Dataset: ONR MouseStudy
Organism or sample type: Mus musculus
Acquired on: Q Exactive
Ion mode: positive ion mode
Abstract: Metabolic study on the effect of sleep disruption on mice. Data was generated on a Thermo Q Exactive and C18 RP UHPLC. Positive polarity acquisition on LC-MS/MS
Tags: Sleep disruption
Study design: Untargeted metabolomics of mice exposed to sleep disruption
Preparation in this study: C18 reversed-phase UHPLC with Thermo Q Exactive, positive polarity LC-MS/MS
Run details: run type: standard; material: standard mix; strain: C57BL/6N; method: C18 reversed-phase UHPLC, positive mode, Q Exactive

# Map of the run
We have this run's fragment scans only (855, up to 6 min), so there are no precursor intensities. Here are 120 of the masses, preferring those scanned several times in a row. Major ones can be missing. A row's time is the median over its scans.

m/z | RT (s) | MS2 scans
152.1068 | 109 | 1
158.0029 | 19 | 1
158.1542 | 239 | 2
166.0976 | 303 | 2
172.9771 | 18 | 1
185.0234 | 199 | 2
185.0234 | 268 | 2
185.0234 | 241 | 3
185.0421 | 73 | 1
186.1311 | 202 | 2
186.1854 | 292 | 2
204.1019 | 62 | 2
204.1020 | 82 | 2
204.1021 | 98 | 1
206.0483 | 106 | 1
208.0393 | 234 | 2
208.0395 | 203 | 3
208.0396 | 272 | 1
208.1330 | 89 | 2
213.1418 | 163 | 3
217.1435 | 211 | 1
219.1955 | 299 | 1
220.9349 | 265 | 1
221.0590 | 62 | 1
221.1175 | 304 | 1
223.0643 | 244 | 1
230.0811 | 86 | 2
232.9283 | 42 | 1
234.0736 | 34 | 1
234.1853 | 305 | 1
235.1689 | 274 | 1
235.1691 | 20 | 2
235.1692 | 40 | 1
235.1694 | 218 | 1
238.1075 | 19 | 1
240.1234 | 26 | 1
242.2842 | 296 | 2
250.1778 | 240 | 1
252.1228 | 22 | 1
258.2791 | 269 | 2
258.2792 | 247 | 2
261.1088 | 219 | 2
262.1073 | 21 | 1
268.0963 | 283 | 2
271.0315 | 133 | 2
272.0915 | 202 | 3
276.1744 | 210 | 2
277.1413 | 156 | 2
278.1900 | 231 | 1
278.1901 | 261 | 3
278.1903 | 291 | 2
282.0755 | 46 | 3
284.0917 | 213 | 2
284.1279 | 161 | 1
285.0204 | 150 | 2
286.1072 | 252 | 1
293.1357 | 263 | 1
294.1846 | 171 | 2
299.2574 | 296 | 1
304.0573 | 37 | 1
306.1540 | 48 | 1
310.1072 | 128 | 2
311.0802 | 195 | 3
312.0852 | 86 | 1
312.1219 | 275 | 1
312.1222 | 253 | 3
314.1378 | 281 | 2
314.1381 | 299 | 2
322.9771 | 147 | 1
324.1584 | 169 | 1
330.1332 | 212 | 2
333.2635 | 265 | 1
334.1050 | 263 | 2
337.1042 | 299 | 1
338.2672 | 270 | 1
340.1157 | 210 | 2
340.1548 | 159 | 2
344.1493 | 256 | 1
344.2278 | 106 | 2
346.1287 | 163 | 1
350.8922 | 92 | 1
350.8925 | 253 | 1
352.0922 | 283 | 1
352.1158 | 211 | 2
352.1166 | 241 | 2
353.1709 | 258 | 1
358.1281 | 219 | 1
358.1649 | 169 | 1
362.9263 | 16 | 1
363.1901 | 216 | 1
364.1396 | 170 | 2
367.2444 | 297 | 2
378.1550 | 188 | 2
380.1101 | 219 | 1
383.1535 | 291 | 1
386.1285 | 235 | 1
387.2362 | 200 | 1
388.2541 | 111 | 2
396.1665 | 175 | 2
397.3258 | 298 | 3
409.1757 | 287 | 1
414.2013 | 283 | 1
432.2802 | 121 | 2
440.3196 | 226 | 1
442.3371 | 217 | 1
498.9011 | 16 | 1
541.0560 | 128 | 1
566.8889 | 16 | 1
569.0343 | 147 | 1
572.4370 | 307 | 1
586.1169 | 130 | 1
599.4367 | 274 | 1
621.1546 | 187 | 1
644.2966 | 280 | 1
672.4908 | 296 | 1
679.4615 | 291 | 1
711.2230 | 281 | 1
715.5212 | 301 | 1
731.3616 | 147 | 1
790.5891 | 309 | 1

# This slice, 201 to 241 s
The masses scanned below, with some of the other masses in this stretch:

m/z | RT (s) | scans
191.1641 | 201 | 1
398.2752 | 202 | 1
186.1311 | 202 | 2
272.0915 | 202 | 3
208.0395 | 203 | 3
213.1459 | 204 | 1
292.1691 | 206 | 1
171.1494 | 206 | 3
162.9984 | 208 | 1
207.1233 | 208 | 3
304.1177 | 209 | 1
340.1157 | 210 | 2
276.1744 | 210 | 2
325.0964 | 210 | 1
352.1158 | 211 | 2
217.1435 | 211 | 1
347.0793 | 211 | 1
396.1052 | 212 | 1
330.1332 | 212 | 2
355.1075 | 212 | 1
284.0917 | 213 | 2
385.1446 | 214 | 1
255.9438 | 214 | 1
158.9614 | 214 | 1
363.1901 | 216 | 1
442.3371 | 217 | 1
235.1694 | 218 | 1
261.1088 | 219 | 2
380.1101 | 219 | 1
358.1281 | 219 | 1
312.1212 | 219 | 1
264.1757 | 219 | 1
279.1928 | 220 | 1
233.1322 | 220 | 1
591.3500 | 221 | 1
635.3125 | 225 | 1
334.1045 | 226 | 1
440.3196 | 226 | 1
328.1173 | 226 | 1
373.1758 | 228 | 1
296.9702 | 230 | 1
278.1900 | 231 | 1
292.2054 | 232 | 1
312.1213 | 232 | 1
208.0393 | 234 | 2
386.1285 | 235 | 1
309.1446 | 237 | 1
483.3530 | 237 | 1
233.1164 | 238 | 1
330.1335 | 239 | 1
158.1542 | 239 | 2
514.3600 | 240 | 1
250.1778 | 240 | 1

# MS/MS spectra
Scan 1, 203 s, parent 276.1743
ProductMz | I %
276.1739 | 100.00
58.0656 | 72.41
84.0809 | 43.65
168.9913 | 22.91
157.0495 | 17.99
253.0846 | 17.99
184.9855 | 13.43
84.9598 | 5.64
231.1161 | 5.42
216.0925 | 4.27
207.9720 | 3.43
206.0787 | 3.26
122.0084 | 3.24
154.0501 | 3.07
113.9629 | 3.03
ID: Ion C20H22N+, likely [M+H]+ of C20H21N; structure open. Class: Dibenzocycloheptenes.
Annotated peaks: 58.0656: C3H8N+; 84.0809: C5H10N+ loss of C15H12; 231.1161: C18H15+ loss of C2H7N; 276.1739: precursor
Ranked candidates: cyclobenzaprine, CN(C)CCC=C1c2ccccc2C=Cc2ccccc21 as [M+H]+ (17%); E-10-Hydroxyamitriptyline, CN(C)CCC=C1c2ccccc2CC(O)c2ccccc21 as [M+H-H2O]+ (15%); CN(C)CCCC1(O)C=c2ccccc2=Cc2ccccc21 as [M+H-H2O]+ (7%); other (61%)

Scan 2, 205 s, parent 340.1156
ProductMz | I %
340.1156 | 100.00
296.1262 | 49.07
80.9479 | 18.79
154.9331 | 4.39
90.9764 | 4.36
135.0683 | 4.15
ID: Ion C17H19NNaO5+, likely [M+Na]+ of C17H19NO5; structure open. Another ion of the same compound would help confirm this.
Annotated peaks: 296.1262: C16H19NNaO3+ loss of CO2; 340.1156: precursor

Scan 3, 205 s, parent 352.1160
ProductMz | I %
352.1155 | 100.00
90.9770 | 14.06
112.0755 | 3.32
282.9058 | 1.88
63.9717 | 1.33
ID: Ion formula probably C18H19NNaO5+. This scan alone may not settle the call.

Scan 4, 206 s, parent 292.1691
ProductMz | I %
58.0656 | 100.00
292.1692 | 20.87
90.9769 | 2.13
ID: Ion C20H22NO+, likely [M+H]+ of C20H21NO; structure open.
Annotated peaks: 58.0656: C3H8N+; 292.1692: precursor
Ranked candidates for C20H21NO [M+H]+: Cotriptyline, CN(C)CC(=O)C=C1c2ccccc2CCc2ccccc21 (31%); other (69%)

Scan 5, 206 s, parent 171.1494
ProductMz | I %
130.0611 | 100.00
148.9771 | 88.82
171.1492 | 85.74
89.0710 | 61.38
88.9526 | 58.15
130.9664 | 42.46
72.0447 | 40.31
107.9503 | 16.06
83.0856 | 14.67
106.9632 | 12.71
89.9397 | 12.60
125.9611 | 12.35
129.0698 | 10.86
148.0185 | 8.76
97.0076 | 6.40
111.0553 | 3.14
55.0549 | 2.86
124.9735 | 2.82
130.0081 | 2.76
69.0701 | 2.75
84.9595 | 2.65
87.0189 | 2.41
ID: Ion C9H19N2O+, likely [M+H]+ of C9H18N2O; structure open. Some main peaks are unassigned, so the spectrum may be mixed.

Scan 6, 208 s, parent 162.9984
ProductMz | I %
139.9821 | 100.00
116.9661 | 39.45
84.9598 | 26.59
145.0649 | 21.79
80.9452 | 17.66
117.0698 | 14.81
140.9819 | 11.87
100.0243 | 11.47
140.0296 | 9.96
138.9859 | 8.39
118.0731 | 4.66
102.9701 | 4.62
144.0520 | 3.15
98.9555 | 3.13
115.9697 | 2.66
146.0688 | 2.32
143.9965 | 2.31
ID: Reads as inorganic or metal-containing ion.

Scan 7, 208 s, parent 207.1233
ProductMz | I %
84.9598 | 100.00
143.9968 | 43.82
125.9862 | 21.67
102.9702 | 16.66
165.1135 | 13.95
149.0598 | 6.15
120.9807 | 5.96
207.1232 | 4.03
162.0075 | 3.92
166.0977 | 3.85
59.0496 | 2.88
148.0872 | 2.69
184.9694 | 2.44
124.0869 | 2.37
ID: Ion formula probably C10H15N4O+. The call may need more than this one scan. Some main peaks are unassigned, so the spectrum may be mixed.

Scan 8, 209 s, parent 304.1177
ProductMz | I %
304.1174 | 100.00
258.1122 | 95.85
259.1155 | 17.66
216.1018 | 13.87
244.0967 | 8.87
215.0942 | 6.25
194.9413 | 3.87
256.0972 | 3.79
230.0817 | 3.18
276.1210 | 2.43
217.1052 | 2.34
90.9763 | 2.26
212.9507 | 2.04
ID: Ion C16H18NO5+, likely [M+H]+ of C16H17NO5; structure open.
Annotated peaks: 216.1018: C13H14NO2+ loss of C3H4O3; 244.0967: C14H14NO3+ loss of C2H4O2; 258.1122: C15H16NO3+ loss of CH2O2; 304.1174: precursor

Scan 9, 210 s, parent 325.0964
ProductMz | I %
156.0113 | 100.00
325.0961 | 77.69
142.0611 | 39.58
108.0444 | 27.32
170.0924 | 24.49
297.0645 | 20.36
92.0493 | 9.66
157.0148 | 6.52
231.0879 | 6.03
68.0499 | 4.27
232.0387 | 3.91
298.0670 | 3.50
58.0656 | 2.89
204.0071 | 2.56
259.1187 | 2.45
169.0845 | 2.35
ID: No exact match. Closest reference: sulfacytine, CCn1ccc(NS(=O)(=O)c2ccc(N)cc2)nc1=O ([M+H]+ 295.0859), shifted by +30.0106 (+CH2O). Formula C13H16N4O4S, [M+H]+. The link is tentative.
Annotated peaks: 68.0499: C4H6N+; 92.0493: C6H6N+; 108.0444: C6H6NO+; 142.0611: C5H8N3O2+ loss of C8H9NO2S; 156.0113: C6H6NO2S+ loss of C7H11N3O2; 170.0924: C7H12N3O2+ loss of C6H5NO2S; 325.0961: precursor

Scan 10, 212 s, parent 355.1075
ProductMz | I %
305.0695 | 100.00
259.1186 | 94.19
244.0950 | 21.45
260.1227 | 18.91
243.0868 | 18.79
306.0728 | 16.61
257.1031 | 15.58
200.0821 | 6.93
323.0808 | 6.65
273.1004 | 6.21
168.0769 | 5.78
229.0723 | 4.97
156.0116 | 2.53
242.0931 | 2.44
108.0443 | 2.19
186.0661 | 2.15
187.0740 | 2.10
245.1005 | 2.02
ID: Ion C14H19N4O5S+, likely [M+H]+ of C14H18N4O5S; structure open.
Annotated peaks: 168.0769: C7H10N3O2+ loss of C7H9NO3S; 200.0821: C11H10N3O+ loss of C3H9NO4S; 229.0723: C11H9N4O2+; 243.0868: C12H11N4O2+; 244.0950: C12H12N4O2+•; 257.1031: C13H13N4O2+; 259.1186: C13H15N4O2+ loss of CH4O3S; 305.0695: C13H13N4O3S+; 323.0808: C13H15N4O4S+ loss of CH4O

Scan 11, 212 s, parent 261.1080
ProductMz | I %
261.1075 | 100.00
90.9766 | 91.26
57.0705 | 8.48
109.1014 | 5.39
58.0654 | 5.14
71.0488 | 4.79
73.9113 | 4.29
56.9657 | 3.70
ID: Reads as inorganic or metal-containing ion.

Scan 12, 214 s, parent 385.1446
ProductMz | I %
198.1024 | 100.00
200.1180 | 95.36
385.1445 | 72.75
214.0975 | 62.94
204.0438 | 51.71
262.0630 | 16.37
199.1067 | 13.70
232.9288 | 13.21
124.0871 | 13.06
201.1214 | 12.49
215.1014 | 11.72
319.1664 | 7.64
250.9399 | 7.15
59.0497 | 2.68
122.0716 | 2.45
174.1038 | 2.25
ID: Ion C18H21N6O2S+, likely [M+H]+ of C18H20N6O2S; structure open. Class: Benzene and substituted derivatives.
Annotated peaks: 124.0871: C6H10N3+; 200.1180: C12H14N3+ loss of C6H7N3O2S; 214.0975: C12H12N3O+ loss of C6H9N3OS; 262.0630: C10H10N6OS+•; 319.1664: C18H19N6+ loss of H2O2S; 385.1445: precursor
Ranked candidates for C18H20N6O2S [M+H]+: Cc1cc(C)nc(Nc2ccc(S(=O)(=O)Nc3nc(C)cc(C)n3)cc2)n1 (in silico) (23%); other (77%)

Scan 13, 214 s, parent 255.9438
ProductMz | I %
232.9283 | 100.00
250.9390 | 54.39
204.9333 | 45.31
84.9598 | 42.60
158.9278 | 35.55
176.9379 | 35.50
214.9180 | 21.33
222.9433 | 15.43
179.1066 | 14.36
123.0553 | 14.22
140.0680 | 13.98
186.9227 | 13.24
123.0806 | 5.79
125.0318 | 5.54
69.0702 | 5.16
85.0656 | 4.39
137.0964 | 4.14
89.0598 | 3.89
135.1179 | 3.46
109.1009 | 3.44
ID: Reads as inorganic or metal-containing ion.

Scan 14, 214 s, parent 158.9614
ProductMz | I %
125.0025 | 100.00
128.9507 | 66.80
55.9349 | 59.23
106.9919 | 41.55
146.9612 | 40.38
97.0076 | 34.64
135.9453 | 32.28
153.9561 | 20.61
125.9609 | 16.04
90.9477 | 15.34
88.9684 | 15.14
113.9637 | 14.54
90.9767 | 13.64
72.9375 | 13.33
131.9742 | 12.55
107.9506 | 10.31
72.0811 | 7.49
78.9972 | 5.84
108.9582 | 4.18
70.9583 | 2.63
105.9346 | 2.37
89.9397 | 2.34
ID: Reads as salt cluster ion.

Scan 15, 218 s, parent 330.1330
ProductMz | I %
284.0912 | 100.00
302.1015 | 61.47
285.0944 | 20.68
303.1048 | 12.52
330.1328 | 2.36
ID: Ion C18H20NO5+, likely [M+H]+ of C18H19NO5; structure open.
Annotated peaks: 284.0912: C16H14NO4+ loss of C2H6O; 302.1015: C16H16NO5+ loss of C2H4; 330.1328: precursor

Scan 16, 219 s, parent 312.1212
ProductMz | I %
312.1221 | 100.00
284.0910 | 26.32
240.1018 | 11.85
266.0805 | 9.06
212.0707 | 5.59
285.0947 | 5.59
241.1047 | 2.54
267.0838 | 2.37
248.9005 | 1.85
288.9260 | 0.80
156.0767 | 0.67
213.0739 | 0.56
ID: Ion C18H18NO4+, likely [M+H]+ of C18H17NO4; structure open.
Annotated peaks: 212.0707: C13H10NO2+ loss of C5H8O2; 240.1018: C15H14NO2+ loss of C3H4O2; 266.0805: C16H12NO3+ loss of C2H6O; 284.0910: C16H14NO4+ loss of C2H4; 312.1221: precursor

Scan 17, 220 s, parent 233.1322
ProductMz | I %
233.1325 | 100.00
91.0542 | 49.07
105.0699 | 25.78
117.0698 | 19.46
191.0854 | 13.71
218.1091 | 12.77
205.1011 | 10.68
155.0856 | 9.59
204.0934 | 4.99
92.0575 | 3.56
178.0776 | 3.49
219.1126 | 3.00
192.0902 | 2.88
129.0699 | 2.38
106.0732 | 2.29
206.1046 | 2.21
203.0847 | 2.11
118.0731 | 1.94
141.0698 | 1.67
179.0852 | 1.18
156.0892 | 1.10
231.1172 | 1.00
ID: The ion is C18H17+.
Annotated peaks: 91.0542: C7H7+ loss of C11H10; 105.0699: C8H9+ loss of C10H8; 117.0698: C9H9+ loss of C9H8; 129.0699: C10H9+ loss of C8H8; 155.0856: C12H11+ loss of C6H6; 191.0854: C15H11+ loss of C3H6; 203.0847: C16H11+ loss of C2H6; 204.0934: C16H12+•; 205.1011: C16H13+ loss of C2H4; 218.1091: C17H14+•; 233.1325: precursor

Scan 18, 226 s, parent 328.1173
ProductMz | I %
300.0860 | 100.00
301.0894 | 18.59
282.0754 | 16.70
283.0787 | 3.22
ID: Ion C18H18NO5+, likely [M+H]+ of C18H17NO5; structure open.
Annotated peaks: 282.0754: C16H12NO4+ loss of C2H6O; 300.0860: C16H14NO5+ loss of C2H4

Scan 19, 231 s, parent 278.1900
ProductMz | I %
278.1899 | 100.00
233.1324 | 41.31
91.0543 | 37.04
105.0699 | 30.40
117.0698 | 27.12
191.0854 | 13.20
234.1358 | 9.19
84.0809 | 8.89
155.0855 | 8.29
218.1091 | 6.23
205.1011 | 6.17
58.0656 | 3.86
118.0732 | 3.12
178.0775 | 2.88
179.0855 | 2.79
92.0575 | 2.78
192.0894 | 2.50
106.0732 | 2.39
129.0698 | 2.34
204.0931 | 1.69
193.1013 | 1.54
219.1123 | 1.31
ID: [M+H]+, C20H23N, C1(=CCCN(C)C)c2ccccc2CCc2ccccc21, Amitriptyline [level 2]. Belongs to Benzenoids > Dibenzocycloheptenes.
Annotated peaks: 58.0656: C3H8N+ dimethyliminium; 84.0809: C5H10N+ loss of C15H14; 91.0543: C7H7+ benzyl/tropylium; 105.0699: C8H9+ loss of C12H15N; 117.0698: C9H9+ loss of C11H15N; 129.0698: C10H9+ loss of C10H15N; 155.0855: C12H11+ loss of C8H13N; 179.0855: C14H11+ loss of C6H13N; 191.0854: C15H11+ loss of C5H13N; 193.1013: C15H13+ loss of C5H11N; 205.1011: C16H13+ from *C=C1c2ccccc2CCc2ccccc21; 218.1091: C17H14+•; 233.1324: C18H17+ loss of C2H7N; 278.1899: precursor

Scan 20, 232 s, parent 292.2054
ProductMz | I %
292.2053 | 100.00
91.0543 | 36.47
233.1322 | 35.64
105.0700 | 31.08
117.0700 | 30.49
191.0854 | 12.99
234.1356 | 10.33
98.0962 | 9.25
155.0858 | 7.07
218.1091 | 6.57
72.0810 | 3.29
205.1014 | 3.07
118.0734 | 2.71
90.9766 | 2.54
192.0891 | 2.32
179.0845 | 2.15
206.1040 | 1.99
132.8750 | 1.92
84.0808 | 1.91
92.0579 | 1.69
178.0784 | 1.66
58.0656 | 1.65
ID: Ion C21H26N+, likely [M+H]+ of C21H25N; structure open. Class: Dibenzocycloheptenes.
Annotated peaks: 58.0656: C3H8N+; 72.0810: C4H10N+; 84.0808: C5H10N+; 91.0543: C7H7+; 98.0962: C6H12N+ loss of C15H14; 105.0700: C8H9+ loss of C13H17N; 117.0700: C9H9+ loss of C12H17N; 155.0858: C12H11+ loss of C9H15N; 191.0854: C15H11+ loss of C6H15N; 205.1014: C16H13+ loss of C5H13N; 218.1091: C17H14+•; 233.1322: C18H17+ loss of C3H9N; 292.2053: precursor
Ranked candidates: CCN(C)CCC=C1c2ccccc2CCc2ccccc21 as [M+H]+ (44%); CC(C)NCCC=C1c2ccccc2CCc2ccccc21 as [M+H]+ (17%); C[N+](C)(C)CCC=C1c2ccccc2CCc2ccccc21 as [M]+ (6%); other (33%)

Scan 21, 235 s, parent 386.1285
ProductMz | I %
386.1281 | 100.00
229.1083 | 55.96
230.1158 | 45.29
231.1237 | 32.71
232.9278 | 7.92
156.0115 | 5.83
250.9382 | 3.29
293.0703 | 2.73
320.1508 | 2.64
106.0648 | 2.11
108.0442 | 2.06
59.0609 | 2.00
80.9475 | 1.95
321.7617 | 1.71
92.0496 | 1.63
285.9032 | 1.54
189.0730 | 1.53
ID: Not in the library, but it fragments like Sulfapyrazole (Cc1cc(NS(=O)(=O)c2ccc(N)cc2)n(-c2ccccc2)n1) offset by +57.0215 = +C2H3NO. So [M+H]+ of C18H19N5O3S. The formula is firmer than the structure.
Annotated peaks: 92.0496: C6H6N+; 106.0648: C7H8N+; 108.0442: C6H6NO+; 156.0115: C6H6NO2S+; 229.1083: C12H13N4O+ loss of C6H7NO2S; 230.1158: C12H14N4O+•; 231.1237: C12H15N4O+ loss of C6H5NO2S; 293.0703: C12H13N4O3S+ loss of C6H7N; 386.1281: precursor

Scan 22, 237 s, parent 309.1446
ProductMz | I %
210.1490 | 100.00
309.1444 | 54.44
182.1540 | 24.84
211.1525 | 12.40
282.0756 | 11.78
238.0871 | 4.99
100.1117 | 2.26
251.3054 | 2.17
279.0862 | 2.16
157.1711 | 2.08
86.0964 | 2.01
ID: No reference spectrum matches. Tentative formulas, best first: C15H21N2O5+, score 0.66. Top candidate: [M+H]+ of C15H20N2O5. Under C15H21N2O5+: peaks explained: 238.0871 C15H12NO2+, 210.1490 C12H20NO2+.

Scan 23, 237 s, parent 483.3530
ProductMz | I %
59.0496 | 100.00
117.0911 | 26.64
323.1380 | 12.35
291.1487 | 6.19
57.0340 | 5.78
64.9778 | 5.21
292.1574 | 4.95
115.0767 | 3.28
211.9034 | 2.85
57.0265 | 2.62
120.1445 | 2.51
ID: Tentatively PPG (8), CC(O)COC(C)COC(C)COC(C)COC(C)COC(C)COC(C)COC(C)CO (C24H50O9, [M+H]+). Class: Organooxygen compounds.
Annotated peaks: 57.0340: C3H5O+; 59.0496: C3H7O+; 117.0911: C6H13O2+
Ranked candidates for C24H50O9 [M+H]+: PPG (8), CC(O)COC(C)COC(C)COC(C)COC(C)COC(C)COC(C)COC(C)CO (70%); CC(O)COCC(C)OC(C)(C)OC(C)COCC(C)OC(C)(C)OC(C)COCC(C)O (5%); CC(O)COC(C)COC(C)COC(C)COCC(C)OCC(C)OCC(C)OCC(C)O (3%); other (22%)

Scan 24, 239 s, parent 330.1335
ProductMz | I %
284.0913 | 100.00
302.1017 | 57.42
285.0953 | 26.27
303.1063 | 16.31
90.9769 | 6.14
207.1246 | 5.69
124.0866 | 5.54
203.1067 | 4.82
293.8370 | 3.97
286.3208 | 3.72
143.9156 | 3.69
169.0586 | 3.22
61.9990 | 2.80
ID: Ion C18H20NO5+, likely [M+H]+ of C18H19NO5; structure open.
Annotated peaks: 203.1067: C13H15O2+ loss of C5H5NO3; 284.0913: C16H14NO4+ loss of C2H6O; 302.1017: C16H16NO5+ loss of C2H4

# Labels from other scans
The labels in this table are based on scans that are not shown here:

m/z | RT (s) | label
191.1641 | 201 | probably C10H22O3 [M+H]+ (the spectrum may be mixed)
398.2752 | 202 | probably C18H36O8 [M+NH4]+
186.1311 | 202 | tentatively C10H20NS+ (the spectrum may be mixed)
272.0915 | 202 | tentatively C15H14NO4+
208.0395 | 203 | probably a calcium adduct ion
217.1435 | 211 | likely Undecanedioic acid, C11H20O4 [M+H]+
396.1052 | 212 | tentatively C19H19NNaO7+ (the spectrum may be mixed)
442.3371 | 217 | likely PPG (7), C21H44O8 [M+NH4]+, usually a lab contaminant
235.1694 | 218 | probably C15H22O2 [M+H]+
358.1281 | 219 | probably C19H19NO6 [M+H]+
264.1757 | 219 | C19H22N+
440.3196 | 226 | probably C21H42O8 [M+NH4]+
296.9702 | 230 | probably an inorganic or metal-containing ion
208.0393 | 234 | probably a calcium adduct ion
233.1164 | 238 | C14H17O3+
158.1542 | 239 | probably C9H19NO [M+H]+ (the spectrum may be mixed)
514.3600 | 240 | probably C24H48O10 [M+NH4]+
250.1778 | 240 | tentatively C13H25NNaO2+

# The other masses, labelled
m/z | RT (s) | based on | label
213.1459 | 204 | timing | probably [M+Na]+ of the molecule that gives 191.1641 (C10H22O3)
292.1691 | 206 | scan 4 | probably C20H21NO [M+H]+
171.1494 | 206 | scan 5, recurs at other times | probably C9H18N2O [M+H]+ (the spectrum may be mixed) (perhaps background, or a peak's tail)
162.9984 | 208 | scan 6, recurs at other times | probably an inorganic or metal-containing ion (perhaps background, or a peak's tail)
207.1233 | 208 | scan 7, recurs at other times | tentatively C10H15N4O+ (the spectrum may be mixed) (perhaps background, or a peak's tail)
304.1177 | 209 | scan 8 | probably C16H17NO5 [M+H]+
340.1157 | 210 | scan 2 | probably C17H19NO5 [M+Na]+
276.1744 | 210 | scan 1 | probably C20H21N [M+H]+
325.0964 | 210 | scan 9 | probably C13H16N4O4S [M+H]+
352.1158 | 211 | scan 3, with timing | probably [M+Na]+ of the molecule that gives 330.1332 (C18H19NO5)
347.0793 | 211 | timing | probably [M+Na]+ of the molecule that gives 325.0964 (C13H16N4O4S)
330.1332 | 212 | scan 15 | probably C18H19NO5 [M+H]+
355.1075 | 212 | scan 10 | probably C14H18N4O5S [M+H]+
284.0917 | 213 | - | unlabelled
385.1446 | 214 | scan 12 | probably C18H20N6O2S [M+H]+
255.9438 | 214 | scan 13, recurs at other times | probably an inorganic or metal-containing ion (perhaps background, or a peak's tail)
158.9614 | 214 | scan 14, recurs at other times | probably a salt cluster ion (perhaps background, or a peak's tail)
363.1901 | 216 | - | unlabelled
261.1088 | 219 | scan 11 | probably an inorganic or metal-containing ion
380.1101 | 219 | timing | probably [M+Na]+ of the molecule that gives 358.1281 (C19H19NO6)
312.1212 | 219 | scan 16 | probably C18H17NO4 [M+H]+
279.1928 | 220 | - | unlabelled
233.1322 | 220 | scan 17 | C18H17+
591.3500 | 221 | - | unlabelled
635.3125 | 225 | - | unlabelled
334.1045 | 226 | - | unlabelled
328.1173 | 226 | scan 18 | probably C18H17NO5 [M+H]+
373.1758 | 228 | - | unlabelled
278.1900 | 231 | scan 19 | putatively Amitriptyline, C20H23N [M+H]+
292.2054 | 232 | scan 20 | probably C21H25N [M+H]+
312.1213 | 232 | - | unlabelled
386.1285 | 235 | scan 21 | probably C18H19N5O3S [M+H]+
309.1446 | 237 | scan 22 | unlabelled
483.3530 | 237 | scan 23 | tentatively PPG (8), C24H50O9 [M+H]+, usually a lab contaminant
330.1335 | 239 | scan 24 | probably C18H19NO5 [M+H]+

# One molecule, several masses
- At 201 s, 2 masses probably come from one molecule, C10H22O3: 191.1641 [M+H]+ and 213.1459 [M+Na]+.
- At 210 s, 2 masses probably come from one molecule, C13H16N4O4S: 325.0964 [M+H]+ and 347.0793 [M+Na]+.
- At 212 s, 2 masses probably come from one molecule, C18H19NO5: 330.1332 [M+H]+ and 352.1158 [M+Na]+.
- At 219 s, 2 masses probably come from one molecule, C19H19NO6: 358.1281 [M+H]+ and 380.1101 [M+Na]+.